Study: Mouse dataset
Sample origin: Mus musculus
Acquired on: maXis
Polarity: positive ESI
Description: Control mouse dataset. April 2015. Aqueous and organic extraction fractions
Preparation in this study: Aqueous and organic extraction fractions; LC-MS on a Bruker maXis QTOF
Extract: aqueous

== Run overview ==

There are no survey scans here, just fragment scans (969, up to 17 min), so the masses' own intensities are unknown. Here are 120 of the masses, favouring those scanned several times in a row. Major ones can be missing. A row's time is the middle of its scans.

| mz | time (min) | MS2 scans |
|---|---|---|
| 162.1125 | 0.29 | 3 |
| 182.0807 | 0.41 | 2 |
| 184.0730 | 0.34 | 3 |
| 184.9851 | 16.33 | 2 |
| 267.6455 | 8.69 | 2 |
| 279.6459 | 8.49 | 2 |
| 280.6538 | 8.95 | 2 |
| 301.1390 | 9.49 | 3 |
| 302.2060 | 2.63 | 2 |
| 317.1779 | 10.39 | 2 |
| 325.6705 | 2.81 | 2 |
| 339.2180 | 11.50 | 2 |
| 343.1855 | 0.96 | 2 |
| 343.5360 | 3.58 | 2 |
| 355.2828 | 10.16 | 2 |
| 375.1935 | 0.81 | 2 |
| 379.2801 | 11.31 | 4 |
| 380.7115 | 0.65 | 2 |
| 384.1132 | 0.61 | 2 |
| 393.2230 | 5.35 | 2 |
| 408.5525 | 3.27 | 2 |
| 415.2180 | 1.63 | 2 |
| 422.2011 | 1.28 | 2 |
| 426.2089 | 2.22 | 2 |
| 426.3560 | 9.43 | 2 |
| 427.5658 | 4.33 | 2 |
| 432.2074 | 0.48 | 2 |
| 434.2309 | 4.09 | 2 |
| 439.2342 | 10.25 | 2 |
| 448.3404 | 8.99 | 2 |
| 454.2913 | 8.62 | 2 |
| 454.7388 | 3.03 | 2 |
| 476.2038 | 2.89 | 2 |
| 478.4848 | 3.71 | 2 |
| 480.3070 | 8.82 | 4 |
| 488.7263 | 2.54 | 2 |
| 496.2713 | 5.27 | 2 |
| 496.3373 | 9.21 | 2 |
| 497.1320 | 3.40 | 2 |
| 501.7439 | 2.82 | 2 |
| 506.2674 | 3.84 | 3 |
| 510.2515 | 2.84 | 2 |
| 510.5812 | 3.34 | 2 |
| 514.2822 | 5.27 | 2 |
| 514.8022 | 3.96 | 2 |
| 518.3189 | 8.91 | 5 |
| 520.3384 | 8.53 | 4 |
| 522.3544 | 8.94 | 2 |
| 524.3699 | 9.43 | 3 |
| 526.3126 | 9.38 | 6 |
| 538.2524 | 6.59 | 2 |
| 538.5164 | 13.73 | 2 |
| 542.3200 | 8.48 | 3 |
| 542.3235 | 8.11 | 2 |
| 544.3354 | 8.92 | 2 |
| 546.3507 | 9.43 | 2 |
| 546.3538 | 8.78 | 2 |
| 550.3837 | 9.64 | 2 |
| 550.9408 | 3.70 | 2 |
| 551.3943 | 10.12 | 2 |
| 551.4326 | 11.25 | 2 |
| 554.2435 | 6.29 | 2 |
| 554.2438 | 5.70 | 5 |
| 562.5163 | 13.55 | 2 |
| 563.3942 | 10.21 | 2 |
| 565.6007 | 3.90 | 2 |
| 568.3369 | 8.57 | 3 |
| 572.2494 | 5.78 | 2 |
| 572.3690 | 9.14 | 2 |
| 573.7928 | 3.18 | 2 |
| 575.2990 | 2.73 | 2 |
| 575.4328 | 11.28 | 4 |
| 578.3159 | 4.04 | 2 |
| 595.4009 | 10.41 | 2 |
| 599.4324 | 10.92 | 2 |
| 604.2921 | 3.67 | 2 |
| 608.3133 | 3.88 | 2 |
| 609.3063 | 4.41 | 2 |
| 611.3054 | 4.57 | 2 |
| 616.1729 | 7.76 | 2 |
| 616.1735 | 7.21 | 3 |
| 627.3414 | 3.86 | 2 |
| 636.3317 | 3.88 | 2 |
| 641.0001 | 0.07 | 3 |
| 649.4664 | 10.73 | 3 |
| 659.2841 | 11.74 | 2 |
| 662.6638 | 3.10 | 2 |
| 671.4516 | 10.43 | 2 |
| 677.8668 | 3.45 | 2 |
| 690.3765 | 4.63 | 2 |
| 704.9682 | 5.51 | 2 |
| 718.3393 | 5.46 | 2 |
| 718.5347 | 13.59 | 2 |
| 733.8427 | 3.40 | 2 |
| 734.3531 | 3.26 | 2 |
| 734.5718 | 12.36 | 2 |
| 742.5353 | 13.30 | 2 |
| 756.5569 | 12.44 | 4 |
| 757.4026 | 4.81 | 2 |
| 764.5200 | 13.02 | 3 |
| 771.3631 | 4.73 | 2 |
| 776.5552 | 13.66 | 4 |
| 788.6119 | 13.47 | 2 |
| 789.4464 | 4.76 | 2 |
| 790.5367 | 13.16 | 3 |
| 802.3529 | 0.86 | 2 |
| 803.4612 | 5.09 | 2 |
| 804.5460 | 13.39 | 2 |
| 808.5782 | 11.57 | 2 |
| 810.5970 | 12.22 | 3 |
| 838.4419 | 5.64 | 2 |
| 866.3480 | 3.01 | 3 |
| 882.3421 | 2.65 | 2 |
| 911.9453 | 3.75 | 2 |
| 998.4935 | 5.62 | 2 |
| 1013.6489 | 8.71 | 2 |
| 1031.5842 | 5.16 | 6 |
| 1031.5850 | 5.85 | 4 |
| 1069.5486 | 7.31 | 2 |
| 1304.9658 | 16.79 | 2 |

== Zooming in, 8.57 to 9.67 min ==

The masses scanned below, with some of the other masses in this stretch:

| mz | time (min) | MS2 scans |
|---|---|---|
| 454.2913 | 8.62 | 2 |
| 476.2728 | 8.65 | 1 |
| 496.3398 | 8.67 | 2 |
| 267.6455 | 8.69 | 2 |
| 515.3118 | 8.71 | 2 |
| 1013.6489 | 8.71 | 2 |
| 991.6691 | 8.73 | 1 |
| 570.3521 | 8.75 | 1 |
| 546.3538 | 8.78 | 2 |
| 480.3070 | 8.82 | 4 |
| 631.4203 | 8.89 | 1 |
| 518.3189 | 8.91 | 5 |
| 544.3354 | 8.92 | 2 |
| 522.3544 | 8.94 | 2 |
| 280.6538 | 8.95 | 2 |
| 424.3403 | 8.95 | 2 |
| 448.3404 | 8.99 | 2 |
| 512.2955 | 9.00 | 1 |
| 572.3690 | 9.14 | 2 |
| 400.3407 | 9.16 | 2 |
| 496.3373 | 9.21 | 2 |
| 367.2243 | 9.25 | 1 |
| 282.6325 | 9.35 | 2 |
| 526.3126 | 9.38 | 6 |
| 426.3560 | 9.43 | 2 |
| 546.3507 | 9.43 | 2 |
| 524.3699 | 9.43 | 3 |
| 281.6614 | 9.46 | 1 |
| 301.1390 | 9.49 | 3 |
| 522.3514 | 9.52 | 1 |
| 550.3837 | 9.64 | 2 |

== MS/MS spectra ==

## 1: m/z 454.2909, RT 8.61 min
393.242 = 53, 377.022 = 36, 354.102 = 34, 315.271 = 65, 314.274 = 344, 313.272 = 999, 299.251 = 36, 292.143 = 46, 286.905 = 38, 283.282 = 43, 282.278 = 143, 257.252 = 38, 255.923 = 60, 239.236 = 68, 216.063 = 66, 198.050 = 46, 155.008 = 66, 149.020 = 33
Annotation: Lipid: LPE 16:0 (C21H44NO7P, [M+H]+).
Peak formulas, by exact mass:
198.050 = C5H13NO5P+
216.063 = C5H15NO6P+
239.236 = C16H31O+
282.278 = C18H36NO+
313.272 = C19H37O3+

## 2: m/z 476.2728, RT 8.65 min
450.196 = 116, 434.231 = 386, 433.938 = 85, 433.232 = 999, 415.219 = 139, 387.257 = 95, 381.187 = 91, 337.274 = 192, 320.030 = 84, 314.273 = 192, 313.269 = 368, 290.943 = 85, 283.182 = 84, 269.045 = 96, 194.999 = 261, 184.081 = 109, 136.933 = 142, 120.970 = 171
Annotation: Comes out with scan 1, and together they fit one molecule, C21H44NO7P, as [M+H]+ there and [M+Na]+ here. Probably LPE 16:0, C21H44NO7P, as [M+Na]+. (p = 0.76).
Peak formulas, by exact mass:
415.219 = C19H37NaO6P+ (C2H7NO lost)
433.232 = C19H39NaO7P+ (C2H5N lost)

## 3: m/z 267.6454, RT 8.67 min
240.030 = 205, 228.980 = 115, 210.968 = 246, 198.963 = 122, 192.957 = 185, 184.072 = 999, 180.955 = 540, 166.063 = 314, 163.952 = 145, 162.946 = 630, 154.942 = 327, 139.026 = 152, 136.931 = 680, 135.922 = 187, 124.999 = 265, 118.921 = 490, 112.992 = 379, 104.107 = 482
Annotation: Likely inorganic or metal-containing ion. A better scan would help confirm this. (p = 0.69)

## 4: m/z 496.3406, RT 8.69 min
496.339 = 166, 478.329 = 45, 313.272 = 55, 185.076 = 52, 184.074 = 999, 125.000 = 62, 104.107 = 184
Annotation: Fragments are those of a lysophosphatidylcholine. Mass fits LPC 16:0, C24H50NO7P, as [M+H]+.
Peak formulas, by exact mass:
104.107 = C5H14NO+
125.000 = C2H6O4P+
313.272 = C19H37O3+
478.329 = C24H49NO6P+ (H2O lost)
496.339 = precursor

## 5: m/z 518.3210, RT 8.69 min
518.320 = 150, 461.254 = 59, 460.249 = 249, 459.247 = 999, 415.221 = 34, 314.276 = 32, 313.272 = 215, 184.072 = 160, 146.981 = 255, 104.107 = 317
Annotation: [M+Na]+ of LPC 16:0, C24H50NO7P. (p = 0.96).
Peak formulas, by exact mass:
104.107 = C5H14NO+
146.981 = C2H5NaO4P+
313.272 = C19H37O3+
459.247 = C21H41NaO7P+ (C3H9N lost)
518.320 = precursor

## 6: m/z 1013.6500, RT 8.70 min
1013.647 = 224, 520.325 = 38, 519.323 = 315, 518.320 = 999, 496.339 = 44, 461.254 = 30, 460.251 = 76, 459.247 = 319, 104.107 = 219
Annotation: Appears at about the same time as scan 4, and together they fit one molecule, C24H50NO7P, as [M+H]+ there and [2M+Na]+ here. That would make the ion C48H100N2NaO14P2+.
Peak formulas, by exact mass:
104.107 = C5H14NO+
1013.647 = precursor

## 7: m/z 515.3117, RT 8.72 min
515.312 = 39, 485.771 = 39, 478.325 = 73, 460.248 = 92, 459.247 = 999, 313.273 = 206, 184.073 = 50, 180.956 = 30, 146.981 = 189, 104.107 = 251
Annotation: Precursor loses C4H8 to 459.247. Small ions: 104.107 C5H14NO+. Possible markers: 104.107 (choline). No formula scored well. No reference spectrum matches.

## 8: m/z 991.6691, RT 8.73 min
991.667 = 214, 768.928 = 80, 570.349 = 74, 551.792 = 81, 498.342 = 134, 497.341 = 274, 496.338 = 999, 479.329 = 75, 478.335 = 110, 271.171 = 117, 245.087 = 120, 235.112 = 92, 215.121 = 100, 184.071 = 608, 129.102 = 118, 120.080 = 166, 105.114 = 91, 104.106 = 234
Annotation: Appears at about the same time as scan 4, and the two masses fit one molecule, C24H50NO7P, as [M+H]+ there and [2M+H]+ here. That would make the ion C48H101N2O14P2+.
Peak formulas, by exact mass:
104.106 = C5H14NO+
184.071 = C5H15NO4P+
991.667 = precursor

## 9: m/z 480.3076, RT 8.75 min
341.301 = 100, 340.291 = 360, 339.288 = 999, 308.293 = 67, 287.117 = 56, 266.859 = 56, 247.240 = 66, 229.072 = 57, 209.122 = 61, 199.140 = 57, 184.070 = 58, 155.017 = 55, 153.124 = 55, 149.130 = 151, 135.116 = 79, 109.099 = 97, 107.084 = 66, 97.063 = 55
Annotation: Ion formula C23H47NO7P+; adduct and structure open. (p = 0.99).
Peak formulas, by exact mass:
97.063 = C6H9O+
107.084 = C8H11+
135.116 = C10H15+
247.240 = C18H31+
308.293 = C20H38NO+
339.288 = C21H39O3+
341.301 = C21H41O3+

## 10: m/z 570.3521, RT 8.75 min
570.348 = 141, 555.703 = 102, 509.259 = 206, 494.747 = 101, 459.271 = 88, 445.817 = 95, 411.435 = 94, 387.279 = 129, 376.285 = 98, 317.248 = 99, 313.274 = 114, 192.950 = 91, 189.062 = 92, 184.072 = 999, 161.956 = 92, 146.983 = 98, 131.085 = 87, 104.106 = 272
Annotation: Probably LPC 22:5, C30H52NO7P, as [M+H]+. (p = 0.76).
Peak formulas, by exact mass:
104.106 = C5H14NO+
131.085 = C10H11+
146.983 = C4H4O4P+
184.072 = C5H15NO4P+
313.274 = C19H37O3+
317.248 = C21H33O2+
376.285 = C23H38NO3+

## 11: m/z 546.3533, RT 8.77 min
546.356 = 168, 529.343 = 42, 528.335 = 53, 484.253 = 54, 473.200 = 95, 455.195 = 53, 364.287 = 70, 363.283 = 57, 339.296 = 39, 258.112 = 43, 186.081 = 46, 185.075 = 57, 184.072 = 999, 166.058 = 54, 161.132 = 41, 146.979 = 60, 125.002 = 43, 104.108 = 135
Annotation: Likely formula C28H52NO7P ([M+H]+, ion C28H53NO7P+). (p = 0.90). Likely class: Glycerophospholipids.
Peak formulas, by exact mass:
104.108 = C5H14NO+
161.132 = C12H17+
184.072 = C5H15NO4P+
258.112 = C15H16NO3+
546.356 = precursor

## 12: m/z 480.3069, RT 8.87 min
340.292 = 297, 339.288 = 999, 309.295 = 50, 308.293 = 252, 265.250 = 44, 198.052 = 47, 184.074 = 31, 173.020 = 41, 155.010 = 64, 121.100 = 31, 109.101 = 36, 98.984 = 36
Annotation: Lipid: LPE 18:1 (C23H46NO7P, [M+H]+).
Peak formulas, by exact mass:
155.010 = C3H8O5P+
173.020 = C3H10O6P+
198.052 = C5H13NO5P+
265.250 = C18H33O+
308.293 = C20H38NO+
339.288 = C21H39O3+

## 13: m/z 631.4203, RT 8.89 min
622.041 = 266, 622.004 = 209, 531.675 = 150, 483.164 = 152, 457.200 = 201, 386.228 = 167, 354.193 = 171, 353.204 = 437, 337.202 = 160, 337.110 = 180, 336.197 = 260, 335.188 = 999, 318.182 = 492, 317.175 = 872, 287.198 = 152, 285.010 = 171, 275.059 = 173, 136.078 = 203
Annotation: No formula scored well. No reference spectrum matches.

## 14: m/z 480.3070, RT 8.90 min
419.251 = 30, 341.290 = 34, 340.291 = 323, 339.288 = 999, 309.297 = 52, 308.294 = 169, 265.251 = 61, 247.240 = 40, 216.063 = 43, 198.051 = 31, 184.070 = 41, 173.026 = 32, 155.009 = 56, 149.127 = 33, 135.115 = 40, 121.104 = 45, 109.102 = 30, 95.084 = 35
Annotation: Level 3: LPE 18:1 | C23H46NO7P | [M+H]+.
Peak formulas, by exact mass:
135.115 = C10H15+
155.009 = C3H8O5P+
265.251 = C18H33O+
308.294 = C20H38NO+
339.288 = C21H39O3+

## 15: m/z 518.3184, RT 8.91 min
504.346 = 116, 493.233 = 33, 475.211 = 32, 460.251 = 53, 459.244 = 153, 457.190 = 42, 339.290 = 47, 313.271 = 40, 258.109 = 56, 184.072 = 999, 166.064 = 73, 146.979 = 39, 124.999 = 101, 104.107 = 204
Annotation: Ion formula C24H50NNaO7P+; adduct and structure open. (p = 1.00). Likely class: Glycerophospholipids.
Peak formulas, by exact mass:
104.107 = C5H14NO+
166.064 = C12H8N+
339.290 = C21H39O3+
459.244 = C21H41NaO7P+ (C3H9N lost)

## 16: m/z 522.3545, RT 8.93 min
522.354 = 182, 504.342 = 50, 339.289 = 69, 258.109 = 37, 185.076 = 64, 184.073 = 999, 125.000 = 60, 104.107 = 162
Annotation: lysophosphatidylcholine; LPC 18:1; C26H52NO7P; [M+H]+.
Peak formulas, by exact mass:
104.107 = C5H14NO+
125.000 = C2H6O4P+
184.073 = C5H15NO4P+
339.289 = C21H39O3+
504.342 = C26H51NO6P+ (H2O lost)
522.354 = precursor

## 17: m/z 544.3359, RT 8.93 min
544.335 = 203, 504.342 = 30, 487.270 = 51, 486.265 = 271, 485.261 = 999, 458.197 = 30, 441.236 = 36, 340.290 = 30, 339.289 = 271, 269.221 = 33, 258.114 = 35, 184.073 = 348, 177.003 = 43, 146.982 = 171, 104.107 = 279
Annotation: Appears at about the same time as scan 16, and the two masses fit one molecule, C26H52NO7P, as [M+H]+ there and [M+Na]+ here. The ion is then C26H52NNaO7P+.
Peak formulas, by exact mass:
104.107 = C5H14NO+
146.982 = C2H5NaO4P+
339.289 = C21H39O3+
485.261 = C23H43NaO7P+ (C3H9N lost)
544.335 = precursor

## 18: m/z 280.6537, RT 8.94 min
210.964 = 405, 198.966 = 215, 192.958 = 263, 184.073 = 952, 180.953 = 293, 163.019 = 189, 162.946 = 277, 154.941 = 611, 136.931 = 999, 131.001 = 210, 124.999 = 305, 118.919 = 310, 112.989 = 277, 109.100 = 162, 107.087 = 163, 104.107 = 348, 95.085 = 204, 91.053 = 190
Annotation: Likely inorganic or metal-containing ion. (p = 0.80)

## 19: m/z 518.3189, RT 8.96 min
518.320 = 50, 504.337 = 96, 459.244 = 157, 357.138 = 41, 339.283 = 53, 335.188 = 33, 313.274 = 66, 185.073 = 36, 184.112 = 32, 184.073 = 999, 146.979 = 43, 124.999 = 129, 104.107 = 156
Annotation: Ion formula C24H50NNaO7P+; adduct and structure open. (p = 1.00).
Peak formulas, by exact mass:
104.107 = C5H14NO+
313.274 = C19H37O3+
339.283 = C19H40NaO3+
459.244 = C21H41NaO7P+ (C3H9N lost)
518.320 = precursor

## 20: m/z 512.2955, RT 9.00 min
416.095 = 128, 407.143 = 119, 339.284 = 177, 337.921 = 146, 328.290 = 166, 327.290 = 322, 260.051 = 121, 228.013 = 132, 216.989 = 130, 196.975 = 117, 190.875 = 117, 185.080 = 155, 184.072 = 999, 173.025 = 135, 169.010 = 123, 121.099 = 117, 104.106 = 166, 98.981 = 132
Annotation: Best ion formula, uncertain: C23H47NO9P+. A better scan would help confirm this.

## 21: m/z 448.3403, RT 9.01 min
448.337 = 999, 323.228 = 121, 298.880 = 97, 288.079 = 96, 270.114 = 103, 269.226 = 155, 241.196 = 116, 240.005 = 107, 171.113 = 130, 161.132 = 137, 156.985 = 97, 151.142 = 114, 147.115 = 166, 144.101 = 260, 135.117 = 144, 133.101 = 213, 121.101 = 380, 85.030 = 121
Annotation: Ion formula C27H46NO4+; adduct and structure open.

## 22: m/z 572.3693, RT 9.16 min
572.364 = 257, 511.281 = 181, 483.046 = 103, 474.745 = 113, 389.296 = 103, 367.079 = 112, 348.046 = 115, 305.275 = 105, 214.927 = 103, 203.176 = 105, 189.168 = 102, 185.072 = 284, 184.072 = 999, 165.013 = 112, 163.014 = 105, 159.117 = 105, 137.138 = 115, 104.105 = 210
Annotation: lysophosphatidylcholine; LPC 22:4; C30H54NO7P; [M+H]+.
Peak formulas, by exact mass:
104.105 = C5H14NO+
159.117 = C12H15+
163.014 = C5H8O4P+
184.072 = C5H15NO4P+
572.364 = precursor

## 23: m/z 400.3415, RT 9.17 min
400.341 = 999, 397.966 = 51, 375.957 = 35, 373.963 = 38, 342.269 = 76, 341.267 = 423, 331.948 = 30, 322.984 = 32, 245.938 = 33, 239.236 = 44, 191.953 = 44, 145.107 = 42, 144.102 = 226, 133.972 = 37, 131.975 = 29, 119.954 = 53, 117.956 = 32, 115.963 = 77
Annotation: Ion formula C23H46NO4+; adduct and structure open. (p = 1.00).
Peak formulas, by exact mass:
144.102 = C7H14NO2+
239.236 = C16H31O+
341.267 = C20H37O4+ (C3H9N lost)
400.341 = precursor

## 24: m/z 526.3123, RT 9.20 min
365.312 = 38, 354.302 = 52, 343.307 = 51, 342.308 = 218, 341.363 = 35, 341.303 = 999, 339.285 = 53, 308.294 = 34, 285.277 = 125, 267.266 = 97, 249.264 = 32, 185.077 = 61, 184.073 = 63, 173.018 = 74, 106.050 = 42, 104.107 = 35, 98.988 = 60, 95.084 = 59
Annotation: Ion formula C24H49NO9P+; adduct and structure open. (p = 0.99). Likely class: Glycerophospholipids.
Peak formulas, by exact mass:
95.084 = C7H11+
106.050 = C3H8NO3+
184.073 = C5H15NO4P+
267.266 = C18H35O+
285.277 = C18H37O2+
339.285 = C21H39O3+
341.303 = C21H41O3+

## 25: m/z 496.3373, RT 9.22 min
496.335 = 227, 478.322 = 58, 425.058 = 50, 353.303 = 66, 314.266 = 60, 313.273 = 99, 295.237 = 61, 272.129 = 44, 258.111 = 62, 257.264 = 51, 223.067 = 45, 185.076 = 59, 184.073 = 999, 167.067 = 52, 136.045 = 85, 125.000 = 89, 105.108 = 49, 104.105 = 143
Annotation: lysophosphatidylcholine; LPC 16:0; C24H50NO7P; [M+H]+.
Peak formulas, by exact mass:
104.105 = C5H14NO+
125.000 = C2H6O4P+
184.073 = C5H15NO4P+
295.237 = C15H36O3P+
313.273 = C19H37O3+
314.266 = C18H36NO3+
353.303 = C22H41O3+
496.335 = precursor

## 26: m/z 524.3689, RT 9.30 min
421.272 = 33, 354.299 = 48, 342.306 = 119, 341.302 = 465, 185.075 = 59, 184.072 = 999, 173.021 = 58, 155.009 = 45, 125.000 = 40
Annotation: Ion formula C26H55NO7P+; adduct and structure open. (p = 1.00).
Peak formulas, by exact mass:
155.009 = C3H8O5P+
184.072 = C5H15NO4P+
341.302 = C21H41O3+
354.299 = C21H40NO3+

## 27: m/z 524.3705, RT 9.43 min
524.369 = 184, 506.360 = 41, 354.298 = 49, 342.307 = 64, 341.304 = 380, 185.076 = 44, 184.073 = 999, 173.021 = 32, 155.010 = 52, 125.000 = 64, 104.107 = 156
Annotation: Lipid: LPC 18:0 (C26H54NO7P, [M+H]+).
Peak formulas, by exact mass:
104.107 = C5H14NO+
125.000 = C2H6O4P+
155.010 = C3H8O5P+
341.304 = C21H41O3+
354.298 = C21H40NO3+
506.360 = C26H53NO6P+ (H2O lost)
524.369 = precursor

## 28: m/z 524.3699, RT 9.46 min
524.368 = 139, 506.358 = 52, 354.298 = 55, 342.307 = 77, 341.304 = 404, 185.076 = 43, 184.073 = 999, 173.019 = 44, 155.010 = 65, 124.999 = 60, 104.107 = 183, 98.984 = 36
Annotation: lysophosphatidylcholine; LPC 18:0; C26H54NO7P; [M+H]+. Branching and the place of the chain on the backbone are not determined.
Peak formulas, by exact mass:
104.107 = C5H14NO+
124.999 = C2H6O4P+
155.010 = C3H8O5P+
173.019 = C3H10O6P+
184.073 = C5H15NO4P+
341.304 = C21H41O3+
354.298 = C21H40NO3+
506.358 = C26H53NO6P+ (H2O lost)
524.368 = precursor

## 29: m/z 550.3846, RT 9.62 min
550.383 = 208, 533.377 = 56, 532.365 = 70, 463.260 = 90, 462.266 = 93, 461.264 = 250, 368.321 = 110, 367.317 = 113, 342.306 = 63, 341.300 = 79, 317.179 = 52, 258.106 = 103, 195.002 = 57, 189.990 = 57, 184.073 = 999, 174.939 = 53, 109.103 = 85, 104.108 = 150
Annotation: Level 3: LPC 20:1 | C28H56NO7P | [M+H]+.
Peak formulas, by exact mass:
104.108 = C5H14NO+
184.073 = C5H15NO4P+
189.990 = C5H5NO5P+
367.317 = C23H43O3+
550.383 = precursor

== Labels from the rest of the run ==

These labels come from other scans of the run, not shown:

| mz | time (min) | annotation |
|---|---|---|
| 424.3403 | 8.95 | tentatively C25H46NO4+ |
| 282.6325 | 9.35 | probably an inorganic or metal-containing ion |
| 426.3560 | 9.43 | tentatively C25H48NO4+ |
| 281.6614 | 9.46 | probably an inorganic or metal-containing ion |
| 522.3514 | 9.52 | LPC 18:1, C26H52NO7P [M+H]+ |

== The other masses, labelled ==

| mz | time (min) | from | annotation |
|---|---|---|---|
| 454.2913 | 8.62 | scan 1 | LPE 16:0, C21H44NO7P [M+H]+ |
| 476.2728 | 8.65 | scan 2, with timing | probably [M+Na]+ of the molecule that gives 454.2913 (LPE 16:0) |
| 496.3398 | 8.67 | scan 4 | LPC 16:0, C24H50NO7P [M+H]+ |
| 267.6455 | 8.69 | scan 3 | probably an inorganic or metal-containing ion |
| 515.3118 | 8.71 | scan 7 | unassigned |
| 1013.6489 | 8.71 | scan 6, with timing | probably [2M+Na]+ of the molecule that gives 496.3398 (LPC 16:0) |
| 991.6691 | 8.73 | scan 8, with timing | probably [2M+H]+ of the molecule that gives 496.3398 (LPC 16:0) |
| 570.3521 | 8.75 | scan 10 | likely LPC 22:5, C30H52NO7P [M+H]+ |
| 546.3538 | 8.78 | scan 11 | probably C28H52NO7P [M+H]+ |
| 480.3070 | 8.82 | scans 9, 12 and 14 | LPE 18:1, C23H46NO7P [M+H]+ |
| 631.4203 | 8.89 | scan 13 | unassigned |
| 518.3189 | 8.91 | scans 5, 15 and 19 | LPC 16:0, C24H50NO7P [M+Na]+ |
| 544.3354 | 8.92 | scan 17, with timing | probably [M+Na]+ of the molecule that gives 522.3544 (LPC 18:1) |
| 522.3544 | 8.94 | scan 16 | LPC 18:1, C26H52NO7P [M+H]+ |
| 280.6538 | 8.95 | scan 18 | probably an inorganic or metal-containing ion |
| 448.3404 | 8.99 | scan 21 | probably C27H46NO4+ |
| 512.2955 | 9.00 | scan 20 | tentatively C23H47NO9P+ |
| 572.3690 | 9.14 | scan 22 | LPC 22:4, C30H54NO7P [M+H]+ |
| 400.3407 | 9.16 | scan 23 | C23H46NO4+ |
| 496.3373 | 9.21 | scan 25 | LPC 16:0, C24H50NO7P [M+H]+ |
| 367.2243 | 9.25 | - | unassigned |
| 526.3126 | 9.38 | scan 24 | C24H49NO9P+ |
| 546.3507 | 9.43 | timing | probably [M+Na]+ of the molecule that gives 524.3699 (LPC 18:0) |
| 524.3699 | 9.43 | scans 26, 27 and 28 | LPC 18:0, C26H54NO7P [M+H]+ |
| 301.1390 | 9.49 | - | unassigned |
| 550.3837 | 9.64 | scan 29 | LPC 20:1, C28H56NO7P [M+H]+ |

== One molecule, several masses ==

- At 8.62 min, 2 masses probably come from one molecule, LPE 16:0 (C21H44NO7P): 454.2913 [M+H]+ and 476.2728 [M+Na]+.
- At 8.67 min, 3 masses probably come from one molecule, LPC 16:0 (C24H50NO7P): 496.3398 [M+H]+, 991.6691 [2M+H]+ and 1013.6489 [2M+Na]+.
- At 8.94 min, 2 masses probably come from one molecule, LPC 18:1 (C26H52NO7P): 522.3544 [M+H]+ and 544.3354 [M+Na]+.
- At 9.43 min, 2 masses probably come from one molecule, LPC 18:0 (C26H54NO7P): 524.3699 [M+H]+ and 546.3507 [M+Na]+.